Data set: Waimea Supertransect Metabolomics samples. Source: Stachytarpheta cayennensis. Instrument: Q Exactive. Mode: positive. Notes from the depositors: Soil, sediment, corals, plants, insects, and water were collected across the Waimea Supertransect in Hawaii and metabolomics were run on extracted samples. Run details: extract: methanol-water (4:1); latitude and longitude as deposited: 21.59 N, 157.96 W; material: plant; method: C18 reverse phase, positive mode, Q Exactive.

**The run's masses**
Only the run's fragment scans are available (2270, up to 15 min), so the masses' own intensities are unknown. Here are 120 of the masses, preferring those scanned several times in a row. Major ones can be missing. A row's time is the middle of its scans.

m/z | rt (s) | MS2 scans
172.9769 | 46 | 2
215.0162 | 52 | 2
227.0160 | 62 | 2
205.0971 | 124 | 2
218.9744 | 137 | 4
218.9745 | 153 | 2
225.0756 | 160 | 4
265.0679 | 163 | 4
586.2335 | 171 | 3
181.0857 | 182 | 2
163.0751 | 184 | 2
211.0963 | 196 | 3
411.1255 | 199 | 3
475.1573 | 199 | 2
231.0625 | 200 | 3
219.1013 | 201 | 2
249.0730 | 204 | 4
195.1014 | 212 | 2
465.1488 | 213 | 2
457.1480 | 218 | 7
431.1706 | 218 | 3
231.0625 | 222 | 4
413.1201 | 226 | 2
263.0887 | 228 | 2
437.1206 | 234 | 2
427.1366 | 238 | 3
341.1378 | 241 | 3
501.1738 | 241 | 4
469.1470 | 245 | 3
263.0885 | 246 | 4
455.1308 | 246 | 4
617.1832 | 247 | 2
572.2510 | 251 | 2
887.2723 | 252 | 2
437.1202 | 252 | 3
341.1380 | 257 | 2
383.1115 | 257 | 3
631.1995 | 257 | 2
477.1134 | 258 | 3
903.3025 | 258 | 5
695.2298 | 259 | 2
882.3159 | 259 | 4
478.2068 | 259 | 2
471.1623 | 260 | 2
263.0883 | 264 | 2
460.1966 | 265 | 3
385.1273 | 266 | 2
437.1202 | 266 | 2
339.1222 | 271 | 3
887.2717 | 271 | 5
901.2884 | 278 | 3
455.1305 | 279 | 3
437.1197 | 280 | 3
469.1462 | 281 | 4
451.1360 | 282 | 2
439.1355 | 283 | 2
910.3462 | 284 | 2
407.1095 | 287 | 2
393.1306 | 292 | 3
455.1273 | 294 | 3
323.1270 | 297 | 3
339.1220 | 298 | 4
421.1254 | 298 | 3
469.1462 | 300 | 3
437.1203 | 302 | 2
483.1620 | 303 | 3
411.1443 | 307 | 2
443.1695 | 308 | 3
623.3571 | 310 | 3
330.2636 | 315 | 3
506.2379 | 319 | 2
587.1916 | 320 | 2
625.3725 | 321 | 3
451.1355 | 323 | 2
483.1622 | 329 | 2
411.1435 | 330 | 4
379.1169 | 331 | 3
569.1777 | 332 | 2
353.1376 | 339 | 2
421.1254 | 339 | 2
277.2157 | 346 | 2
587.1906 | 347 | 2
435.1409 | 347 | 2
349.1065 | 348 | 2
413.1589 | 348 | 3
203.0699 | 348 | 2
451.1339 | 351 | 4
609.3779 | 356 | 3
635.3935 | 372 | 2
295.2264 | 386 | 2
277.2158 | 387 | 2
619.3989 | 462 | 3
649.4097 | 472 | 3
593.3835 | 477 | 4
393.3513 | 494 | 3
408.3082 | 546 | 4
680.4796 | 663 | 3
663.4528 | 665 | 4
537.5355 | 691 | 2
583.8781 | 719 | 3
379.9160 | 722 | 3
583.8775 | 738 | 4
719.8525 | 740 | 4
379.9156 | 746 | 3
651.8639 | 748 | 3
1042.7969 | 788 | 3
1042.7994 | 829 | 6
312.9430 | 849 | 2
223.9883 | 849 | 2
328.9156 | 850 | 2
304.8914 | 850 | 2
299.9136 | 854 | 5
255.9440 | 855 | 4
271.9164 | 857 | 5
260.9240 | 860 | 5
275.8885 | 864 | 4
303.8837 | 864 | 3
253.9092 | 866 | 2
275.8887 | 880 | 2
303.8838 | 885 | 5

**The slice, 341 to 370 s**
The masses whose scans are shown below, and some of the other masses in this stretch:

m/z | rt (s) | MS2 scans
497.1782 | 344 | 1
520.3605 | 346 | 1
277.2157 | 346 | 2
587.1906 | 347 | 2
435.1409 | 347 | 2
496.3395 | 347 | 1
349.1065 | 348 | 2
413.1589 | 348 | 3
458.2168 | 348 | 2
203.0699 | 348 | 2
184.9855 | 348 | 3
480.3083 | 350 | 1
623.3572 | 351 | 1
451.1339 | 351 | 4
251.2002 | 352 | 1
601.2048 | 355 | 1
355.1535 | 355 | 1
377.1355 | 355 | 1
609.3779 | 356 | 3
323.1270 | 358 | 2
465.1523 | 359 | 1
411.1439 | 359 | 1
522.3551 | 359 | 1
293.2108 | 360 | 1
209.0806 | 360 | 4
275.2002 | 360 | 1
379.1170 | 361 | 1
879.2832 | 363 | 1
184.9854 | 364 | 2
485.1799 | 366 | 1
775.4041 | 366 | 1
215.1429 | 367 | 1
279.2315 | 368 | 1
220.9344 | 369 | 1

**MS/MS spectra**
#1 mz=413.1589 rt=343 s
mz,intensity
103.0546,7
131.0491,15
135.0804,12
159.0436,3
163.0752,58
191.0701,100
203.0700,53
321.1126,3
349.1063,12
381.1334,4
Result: Ion formula probably C23H25O7+. Estimated probability 0.82.
Annotated peaks:
  103.0546 C8H7+
  131.0491 C9H7O+
  135.0804 C9H11O+
  163.0752 C10H11O2+
  191.0701 C11H11O3+
  203.0700 C12H11O3+
  381.1334 C22H21O6+ (loss of CH4O)

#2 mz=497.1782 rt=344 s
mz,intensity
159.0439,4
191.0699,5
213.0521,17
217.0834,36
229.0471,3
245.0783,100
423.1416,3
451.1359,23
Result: Tentative formulas, best first: C25H30NaO9+ 0.46.

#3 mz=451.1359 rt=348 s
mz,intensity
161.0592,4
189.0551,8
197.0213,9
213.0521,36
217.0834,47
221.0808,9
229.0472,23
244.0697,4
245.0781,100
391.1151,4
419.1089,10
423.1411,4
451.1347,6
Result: Likely formula C23H24O8 ([M+Na]+, ion C23H24NaO8+). Estimated probability 0.85.
Annotated peaks:
  161.0592 C10H9O2+
  189.0551 C11H9O3+
  197.0213 C10H6NaO3+
  213.0521 C11H10NaO3+
  217.0834 C11H14NaO3+
  221.0808 C12H13O4+
  229.0472 C11H10NaO4+
  245.0781 C12H14NaO4+
  391.1151 C21H20NaO6+ (loss of C2H4O2)
  451.1347 C23H24NaO8+ precursor

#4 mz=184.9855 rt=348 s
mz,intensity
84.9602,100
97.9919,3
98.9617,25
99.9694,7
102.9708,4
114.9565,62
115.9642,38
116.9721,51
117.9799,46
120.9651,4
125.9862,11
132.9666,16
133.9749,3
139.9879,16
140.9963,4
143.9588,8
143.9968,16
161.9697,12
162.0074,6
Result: Likely inorganic or metal-containing ion. Estimated probability 0.80.

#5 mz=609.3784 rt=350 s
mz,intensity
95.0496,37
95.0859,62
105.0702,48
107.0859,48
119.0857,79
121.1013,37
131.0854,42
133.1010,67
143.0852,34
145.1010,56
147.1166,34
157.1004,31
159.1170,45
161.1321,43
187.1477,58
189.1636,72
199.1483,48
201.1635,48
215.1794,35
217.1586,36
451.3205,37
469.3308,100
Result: Ion formula probably C37H53O7+. Estimated probability 0.78.
Annotated peaks:
  95.0496 C6H7O+
  95.0859 C7H11+
  105.0702 C8H9+
  107.0859 C8H11+
  119.0857 C9H11+
  121.1013 C9H13+
  131.0854 C10H11+
  133.1010 C10H13+
  143.0852 C11H11+
  145.1010 C11H13+
  147.1166 C11H15+
  159.1170 C12H15+
  161.1321 C12H17+
  187.1477 C14H19+
  189.1636 C14H21+
  199.1483 C15H19+
  201.1635 C15H21+
  215.1794 C16H23+
  217.1586 C15H21O+
  451.3205 C30H43O3+ (loss of C7H10O4)
  469.3308 C30H45O4+ (loss of C7H8O3)

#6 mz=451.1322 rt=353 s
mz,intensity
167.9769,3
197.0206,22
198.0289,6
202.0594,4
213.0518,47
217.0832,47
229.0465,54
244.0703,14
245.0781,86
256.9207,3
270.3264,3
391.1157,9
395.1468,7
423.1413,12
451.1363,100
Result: Tentative formulas, best first: C18H24N2NaO10+ 0.44.

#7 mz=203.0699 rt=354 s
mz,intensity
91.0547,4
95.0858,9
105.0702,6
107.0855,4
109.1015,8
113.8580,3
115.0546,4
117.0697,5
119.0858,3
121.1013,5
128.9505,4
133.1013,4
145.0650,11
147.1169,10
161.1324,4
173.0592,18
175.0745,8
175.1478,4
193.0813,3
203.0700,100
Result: The ion is C12H11O3+.

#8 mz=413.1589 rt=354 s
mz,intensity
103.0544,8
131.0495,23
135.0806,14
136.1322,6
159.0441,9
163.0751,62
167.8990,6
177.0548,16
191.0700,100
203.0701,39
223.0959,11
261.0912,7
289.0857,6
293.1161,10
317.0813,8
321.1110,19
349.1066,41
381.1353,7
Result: Ion formula probably C23H25O7+. Estimated probability 0.82.
Annotated peaks:
  103.0544 C8H7+
  131.0495 C9H7O+
  135.0806 C9H11O+
  159.0441 C10H7O2+
  163.0751 C10H11O2+
  177.0548 C10H9O3+
  191.0700 C11H11O3+
  203.0701 C12H11O3+
  223.0959 C12H15O4+ (loss of C11H10O3)
  261.0912 C18H13O2+ (loss of C5H12O5)
  317.0813 C20H13O4+
  349.1066 C21H17O5+

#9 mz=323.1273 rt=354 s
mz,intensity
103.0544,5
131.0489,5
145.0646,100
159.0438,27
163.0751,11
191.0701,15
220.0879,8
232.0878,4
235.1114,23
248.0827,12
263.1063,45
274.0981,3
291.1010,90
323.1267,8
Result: Ion formula probably C20H19O4+. Estimated probability 0.70.
Annotated peaks:
  103.0544 C8H7+
  131.0489 C9H7O+ (loss of C11H12O3)
  145.0646 C10H9O+ (loss of C10H10O3)
  159.0438 C10H7O2+ (loss of C10H12O2)
  163.0751 C10H11O2+ (loss of C10H8O2)
  191.0701 C11H11O3+ (loss of C9H8O)
  235.1114 C17H15O+ (loss of C3H4O3)
  248.0827 C17H12O2+•
  263.1063 C18H15O2+ (loss of C2H4O2)
  291.1010 C19H15O3+ (loss of CH4O)
  323.1267 C20H19O4+ precursor

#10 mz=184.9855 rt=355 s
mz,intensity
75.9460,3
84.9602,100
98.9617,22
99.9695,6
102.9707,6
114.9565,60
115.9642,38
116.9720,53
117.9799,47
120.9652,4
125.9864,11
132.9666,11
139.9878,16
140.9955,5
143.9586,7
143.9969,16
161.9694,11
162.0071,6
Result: Likely inorganic or metal-containing ion. Estimated probability 0.80.

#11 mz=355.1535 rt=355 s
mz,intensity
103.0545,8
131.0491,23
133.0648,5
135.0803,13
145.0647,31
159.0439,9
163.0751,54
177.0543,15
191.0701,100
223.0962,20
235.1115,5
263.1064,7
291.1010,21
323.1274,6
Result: The ion is C21H23O5+. Estimated probability 0.99.
Annotated peaks:
  103.0545 C8H7+
  131.0491 C9H7O+
  133.0648 C9H9O+
  135.0803 C9H11O+
  145.0647 C10H9O+
  159.0439 C10H7O2+ (loss of C11H16O3)
  163.0751 C10H11O2+ (loss of C11H12O3)
  177.0543 C10H9O3+ (loss of C11H14O2)
  191.0701 C11H11O3+ (loss of C10H12O2)
  223.0962 C12H15O4+ (loss of C9H8O)
  235.1115 C17H15O+ (loss of C4H8O4)
  263.1064 C18H15O2+ (loss of C3H8O3)
  291.1010 C19H15O3+
  323.1274 C20H19O4+ (loss of CH4O)

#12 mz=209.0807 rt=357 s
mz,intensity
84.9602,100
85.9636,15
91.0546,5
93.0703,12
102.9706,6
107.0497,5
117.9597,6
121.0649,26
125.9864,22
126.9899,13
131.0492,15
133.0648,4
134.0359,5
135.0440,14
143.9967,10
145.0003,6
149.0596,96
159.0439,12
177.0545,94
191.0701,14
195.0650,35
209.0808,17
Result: The ion is C11H13O4+. Estimated probability 1.00.
Annotated peaks:
  91.0546 C7H7+ (loss of C4H6O4)
  93.0703 C7H9+ (loss of C4H4O4)
  107.0497 C7H7O+ (loss of C4H6O3)
  121.0649 C8H9O+ (loss of C3H4O3)
  131.0492 C9H7O+ (loss of C2H6O3)
  133.0648 C9H9O+ (loss of C2H4O3)
  135.0440 C8H7O2+ (loss of C3H6O2)
  149.0596 C9H9O2+ (loss of C2H4O2)
  159.0439 C10H7O2+
  177.0545 C10H9O3+ (loss of CH4O)
  191.0701 C11H11O3+ (loss of H2O)
  195.0650 C10H11O4+ (loss of CH2)
  209.0808 C11H13O4+ precursor

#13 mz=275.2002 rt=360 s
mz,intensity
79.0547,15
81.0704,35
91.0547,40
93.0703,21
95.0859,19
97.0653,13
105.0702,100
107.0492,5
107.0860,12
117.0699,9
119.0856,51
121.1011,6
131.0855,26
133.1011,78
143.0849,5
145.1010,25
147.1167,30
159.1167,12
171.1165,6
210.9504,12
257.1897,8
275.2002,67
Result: The ion is C18H27O2+. Estimated probability 1.00.
Annotated peaks:
  79.0547 C6H7+ (loss of C12H20O2)
  81.0704 C6H9+ (loss of C12H18O2)
  91.0547 C7H7+ (loss of C11H20O2)
  93.0703 C7H9+ (loss of C11H18O2)
  95.0859 C7H11+ (loss of C11H16O2)
  97.0653 C6H9O+ (loss of C12H18O)
  105.0702 C8H9+ (loss of C10H18O2)
  107.0492 C7H7O+ (loss of C11H20O)
  107.0860 C8H11+ (loss of C10H16O2)
  117.0699 C9H9+ (loss of C9H18O2)
  119.0856 C9H11+ (loss of C9H16O2)
  121.1011 C9H13+ (loss of C9H14O2)
  131.0855 C10H11+ (loss of C8H16O2)
  133.1011 C10H13+ (loss of C8H14O2)
  143.0849 C11H11+ (loss of C7H16O2)
  145.1010 C11H13+ (loss of C7H14O2)
  147.1167 C11H15+ (loss of C7H12O2)
  159.1167 C12H15+ (loss of C6H12O2)
  171.1165 C13H15+ (loss of C5H12O2)
  257.1897 C18H25O+ (loss of H2O)
  275.2002 C18H27O2+ precursor

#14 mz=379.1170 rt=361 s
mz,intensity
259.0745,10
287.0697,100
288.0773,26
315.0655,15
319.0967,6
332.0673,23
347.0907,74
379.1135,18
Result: The ion is C22H19O6+. Another ion of the same compound would help confirm this. Estimated probability 0.94.
Annotated peaks:
  287.0697 C19H11O3+ (loss of C3H8O3)
  315.0655 C20H11O4+
  319.0967 C20H15O4+ (loss of C2H4O2)
  332.0673 C20H12O5+•
  347.0907 C21H15O5+ (loss of CH4O)

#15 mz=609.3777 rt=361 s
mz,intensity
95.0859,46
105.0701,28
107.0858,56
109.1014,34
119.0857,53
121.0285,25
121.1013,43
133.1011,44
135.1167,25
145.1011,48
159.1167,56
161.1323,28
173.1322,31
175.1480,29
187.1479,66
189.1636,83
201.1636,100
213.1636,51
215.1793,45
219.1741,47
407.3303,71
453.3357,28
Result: Likely formula C37H52O7 ([M+H]+, ion C37H53O7+). Estimated probability 0.91.
Annotated peaks:
  95.0859 C7H11+
  105.0701 C8H9+
  107.0858 C8H11+
  109.1014 C8H13+
  119.0857 C9H11+
  121.0285 C7H5O2+
  121.1013 C9H13+
  133.1011 C10H13+
  135.1167 C10H15+
  145.1011 C11H13+
  159.1167 C12H15+
  161.1323 C12H17+
  173.1322 C13H17+
  175.1480 C13H19+
  187.1479 C14H19+
  189.1636 C14H21+
  201.1636 C15H21+
  213.1636 C16H21+
  215.1793 C16H23+
  219.1741 C15H23O+
  407.3303 C29H43O+
  453.3357 C30H45O3+ (loss of C7H8O4)

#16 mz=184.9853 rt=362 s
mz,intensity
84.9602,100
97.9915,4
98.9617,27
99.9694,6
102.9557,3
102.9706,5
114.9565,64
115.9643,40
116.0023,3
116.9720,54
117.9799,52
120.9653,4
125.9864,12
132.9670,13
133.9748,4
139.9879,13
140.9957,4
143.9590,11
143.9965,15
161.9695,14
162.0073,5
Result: Likely inorganic or metal-containing ion. Estimated probability 0.80.

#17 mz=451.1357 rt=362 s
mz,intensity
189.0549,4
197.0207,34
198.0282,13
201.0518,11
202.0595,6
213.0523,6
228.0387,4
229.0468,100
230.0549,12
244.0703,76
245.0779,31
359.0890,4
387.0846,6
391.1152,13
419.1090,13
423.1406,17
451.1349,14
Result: Likely formula C23H24O8 ([M+Na]+, ion C23H24NaO8+). Estimated probability 0.95.
Annotated peaks:
  189.0549 C11H9O3+
  197.0207 C10H6NaO3+
  198.0282 C10H7NaO3+•
  201.0518 C10H10NaO3+
  213.0523 C11H10NaO3+
  229.0468 C11H10NaO4+
  230.0549 C11H11NaO4+•
  244.0703 C12H13NaO4+•
  245.0779 C12H14NaO4+
  391.1152 C21H20NaO6+ (loss of C2H4O2)
  423.1406 C22H24NaO7+ (loss of CO)
  451.1349 C23H24NaO8+ precursor

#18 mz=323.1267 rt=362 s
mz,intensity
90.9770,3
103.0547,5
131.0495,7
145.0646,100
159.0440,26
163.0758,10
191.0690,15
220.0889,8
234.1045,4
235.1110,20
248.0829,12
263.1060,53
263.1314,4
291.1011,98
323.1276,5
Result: Ion formula probably C20H19O4+. Estimated probability 0.70.
Annotated peaks:
  103.0547 C8H7+
  131.0495 C9H7O+ (loss of C11H12O3)
  145.0646 C10H9O+ (loss of C10H10O3)
  159.0440 C10H7O2+ (loss of C10H12O2)
  163.0758 C10H11O2+ (loss of C10H8O2)
  248.0829 C17H12O2+•
  291.1011 C19H15O3+ (loss of CH4O)
  323.1276 C20H19O4+ precursor

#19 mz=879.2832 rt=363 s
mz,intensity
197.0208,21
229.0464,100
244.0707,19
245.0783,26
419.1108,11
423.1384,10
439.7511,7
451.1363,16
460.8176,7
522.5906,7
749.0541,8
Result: Ion formula probably C46H48NaO16+. Estimated probability 0.87.
Annotated peaks:
  197.0208 C10H6NaO3+
  244.0707 C12H13NaO4+•
  245.0783 C12H14NaO4+
  419.1108 C22H20NaO7+
  423.1384 C31H19O2+
  451.1363 C23H24NaO8+

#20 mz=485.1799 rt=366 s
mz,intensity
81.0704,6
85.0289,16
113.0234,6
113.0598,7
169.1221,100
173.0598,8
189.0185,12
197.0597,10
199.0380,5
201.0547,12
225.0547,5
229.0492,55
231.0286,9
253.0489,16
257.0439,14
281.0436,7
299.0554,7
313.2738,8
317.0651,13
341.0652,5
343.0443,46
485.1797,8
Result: Ion formula probably C26H29O9+. Estimated probability 0.53.
Annotated peaks:
  81.0704 C6H9+
  85.0289 C4H5O2+
  113.0234 C5H5O3+
  113.0598 C6H9O2+
  169.1221 C10H17O2+
  173.0598 C11H9O2+
  197.0597 C13H9O2+
  201.0547 C12H9O3+
  225.0547 C14H9O3+
  229.0492 C13H9O4+
  231.0286 C12H7O5+
  253.0489 C15H9O4+
  257.0439 C14H9O5+
  299.0554 C16H11O6+ (loss of C10H18O3)
  317.0651 C16H13O7+ (loss of C10H16O2)
  341.0652 C18H13O7+ (loss of C8H16O2)
  343.0443 C17H11O8+ (loss of C9H18O)
  485.1797 C26H29O9+ precursor
Chance of each structure for C26H28O9 [M+H]+:
  COc1cc(C2c3cc4c(cc3C(OC(=O)CC(C)C)C3COC(=O)C23)OCO4)cc(OC)c1O (7%)
  CCCC(=O)OC1c2cc3c(cc2C(c2cc(OC)c(OC)c(OC)c2)C2C(=O)OCC12)OCO3 (3%)
  none of these (90%)

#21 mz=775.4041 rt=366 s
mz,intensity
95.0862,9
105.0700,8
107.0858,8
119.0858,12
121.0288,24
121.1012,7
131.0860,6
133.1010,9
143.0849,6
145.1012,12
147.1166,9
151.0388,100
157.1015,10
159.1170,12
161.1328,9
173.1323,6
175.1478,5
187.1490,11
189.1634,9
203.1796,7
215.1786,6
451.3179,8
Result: By mass alone: 173.1323 C13H17+, 161.1328 C12H17+, 159.1170 C12H15+, 157.1015 C12H13+, 147.1166 C11H15+, 145.1012 C11H13+, 133.1010 C10H13+, 131.0860 C10H11+, 121.1012 C9H13+, 119.0858 C9H11+, 107.0858 C8H11+, 105.0700 C8H9+, 95.0862 C7H11+.

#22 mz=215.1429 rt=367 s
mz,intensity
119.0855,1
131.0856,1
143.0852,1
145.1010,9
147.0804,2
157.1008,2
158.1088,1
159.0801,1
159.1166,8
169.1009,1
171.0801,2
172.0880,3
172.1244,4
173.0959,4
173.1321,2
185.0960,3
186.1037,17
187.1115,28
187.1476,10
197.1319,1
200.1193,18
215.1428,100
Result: The ion is C15H19O+. Estimated probability 1.00.
Annotated peaks:
  119.0855 C9H11+ (loss of C6H8O)
  131.0856 C10H11+ (loss of C5H8O)
  143.0852 C11H11+ (loss of C4H8O)
  145.1010 C11H13+ (loss of C4H6O)
  147.0804 C10H11O+ (loss of C5H8)
  157.1008 C12H13+ (loss of C3H6O)
  159.0801 C11H11O+ (loss of C4H8)
  159.1166 C12H15+ (loss of C3H4O)
  169.1009 C13H13+ (loss of C2H6O)
  171.0801 C12H11O+ (loss of C3H8)
  172.0880 C12H12O+•
  172.1244 C13H16+•
  173.0959 C12H13O+ (loss of C3H6)
  173.1321 C13H17+ (loss of C2H2O)
  185.0960 C13H13O+ (loss of C2H6)
  186.1037 C13H14O+•
  187.1115 C13H15O+ (loss of C2H4)
  187.1476 C14H19+ (loss of CO)
  197.1319 C15H17+ (loss of H2O)
  200.1193 C14H16O+•
  215.1428 C15H19O+ precursor

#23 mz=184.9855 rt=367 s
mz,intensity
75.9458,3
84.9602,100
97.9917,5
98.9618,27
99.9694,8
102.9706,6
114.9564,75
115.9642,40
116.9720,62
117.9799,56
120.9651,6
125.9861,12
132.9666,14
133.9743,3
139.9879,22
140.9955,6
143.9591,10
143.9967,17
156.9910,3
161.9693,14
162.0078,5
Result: Likely inorganic or metal-containing ion. Estimated probability 0.80.

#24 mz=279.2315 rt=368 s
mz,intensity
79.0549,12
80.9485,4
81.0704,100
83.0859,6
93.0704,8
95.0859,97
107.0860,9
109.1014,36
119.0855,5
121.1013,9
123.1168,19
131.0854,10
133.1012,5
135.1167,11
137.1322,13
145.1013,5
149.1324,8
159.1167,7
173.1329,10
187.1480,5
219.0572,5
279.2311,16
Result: Lipid FA 18:3 (C18H30O2, [M+H]+), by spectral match.
Annotated peaks:
  79.0549 C6H7+
  81.0704 C6H9+ (loss of C12H22O2)
  83.0859 C6H11+ (loss of C12H20O2)
  93.0704 C7H9+ (loss of C11H22O2)
  95.0859 C7H11+ (loss of C11H20O2)
  107.0860 C8H11+ (loss of C10H20O2)
  109.1014 C8H13+ (loss of C10H18O2)
  119.0855 C9H11+ (loss of C9H20O2)
  121.1013 C9H13+ (loss of C9H18O2)
  123.1168 C9H15+ (loss of C9H16O2)
  131.0854 C10H11+
  133.1012 C10H13+ (loss of C8H18O2)
  135.1167 C10H15+ (loss of C8H16O2)
  137.1322 C10H17+ (loss of C8H14O2)
  145.1013 C11H13+
  149.1324 C11H17+ (loss of C7H14O2)
  279.2311 C18H31O2+ precursor

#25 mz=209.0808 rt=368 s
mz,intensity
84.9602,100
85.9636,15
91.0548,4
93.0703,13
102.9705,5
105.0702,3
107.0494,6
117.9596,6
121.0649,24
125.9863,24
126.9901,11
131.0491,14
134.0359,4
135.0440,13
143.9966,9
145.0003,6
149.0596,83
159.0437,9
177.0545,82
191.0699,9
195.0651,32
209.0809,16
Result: The ion is C11H13O4+. Estimated probability 1.00.
Annotated peaks:
  91.0548 C7H7+ (loss of C4H6O4)
  93.0703 C7H9+ (loss of C4H4O4)
  107.0494 C7H7O+ (loss of C4H6O3)
  121.0649 C8H9O+ (loss of C3H4O3)
  131.0491 C9H7O+ (loss of C2H6O3)
  135.0440 C8H7O2+ (loss of C3H6O2)
  149.0596 C9H9O2+ (loss of C2H4O2)
  159.0437 C10H7O2+
  177.0545 C10H9O3+ (loss of CH4O)
  191.0699 C11H11O3+ (loss of H2O)
  195.0651 C10H11O4+ (loss of CH2)
  209.0809 C11H13O4+ precursor

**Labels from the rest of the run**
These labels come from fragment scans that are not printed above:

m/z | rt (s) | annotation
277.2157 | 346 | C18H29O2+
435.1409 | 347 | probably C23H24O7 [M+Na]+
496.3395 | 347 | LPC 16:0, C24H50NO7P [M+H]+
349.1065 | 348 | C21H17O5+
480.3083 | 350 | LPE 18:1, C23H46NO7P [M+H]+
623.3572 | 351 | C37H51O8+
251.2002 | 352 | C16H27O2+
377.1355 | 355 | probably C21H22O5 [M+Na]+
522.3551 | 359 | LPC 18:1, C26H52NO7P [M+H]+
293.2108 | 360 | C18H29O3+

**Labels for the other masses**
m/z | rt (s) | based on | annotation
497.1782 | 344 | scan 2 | unknown
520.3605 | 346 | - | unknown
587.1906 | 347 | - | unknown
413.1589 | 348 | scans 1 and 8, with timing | probably [M+H]+ of the molecule that gives 435.1409 (C23H24O7)
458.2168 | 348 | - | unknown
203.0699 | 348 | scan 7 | probably C12H11O3+
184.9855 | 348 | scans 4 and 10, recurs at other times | probably an inorganic or metal-containing ion (perhaps background, or a peak's tail)
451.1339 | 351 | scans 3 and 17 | probably C23H24O8 [M+Na]+
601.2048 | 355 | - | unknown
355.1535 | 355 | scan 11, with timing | probably [M+H]+ of the molecule that gives 377.1355 (C21H22O5)
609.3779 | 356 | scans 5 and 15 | probably C37H52O7 [M+H]+
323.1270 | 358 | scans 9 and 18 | tentatively C20H19O4+
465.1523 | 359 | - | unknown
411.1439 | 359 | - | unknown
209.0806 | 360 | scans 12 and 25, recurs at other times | C11H13O4+ (perhaps background, or a peak's tail)
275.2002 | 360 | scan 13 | C18H27O2+
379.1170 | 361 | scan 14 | probably C22H19O6+
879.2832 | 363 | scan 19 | tentatively C46H48NaO16+
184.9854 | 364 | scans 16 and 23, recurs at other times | probably an inorganic or metal-containing ion (perhaps background, or a peak's tail)
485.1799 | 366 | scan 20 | tentatively C26H29O9+
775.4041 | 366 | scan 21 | unknown
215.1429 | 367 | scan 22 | C15H19O+
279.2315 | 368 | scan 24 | putatively FA 18:3, C18H30O2 [M+H]+
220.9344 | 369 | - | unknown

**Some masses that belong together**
- At 347 s, 2 masses probably come from one molecule, C23H24O7: 435.1409 [M+Na]+ and 413.1589 [M+H]+.
- At 355 s, 2 masses probably come from one molecule, C21H22O5: 377.1355 [M+Na]+ and 355.1535 [M+H]+.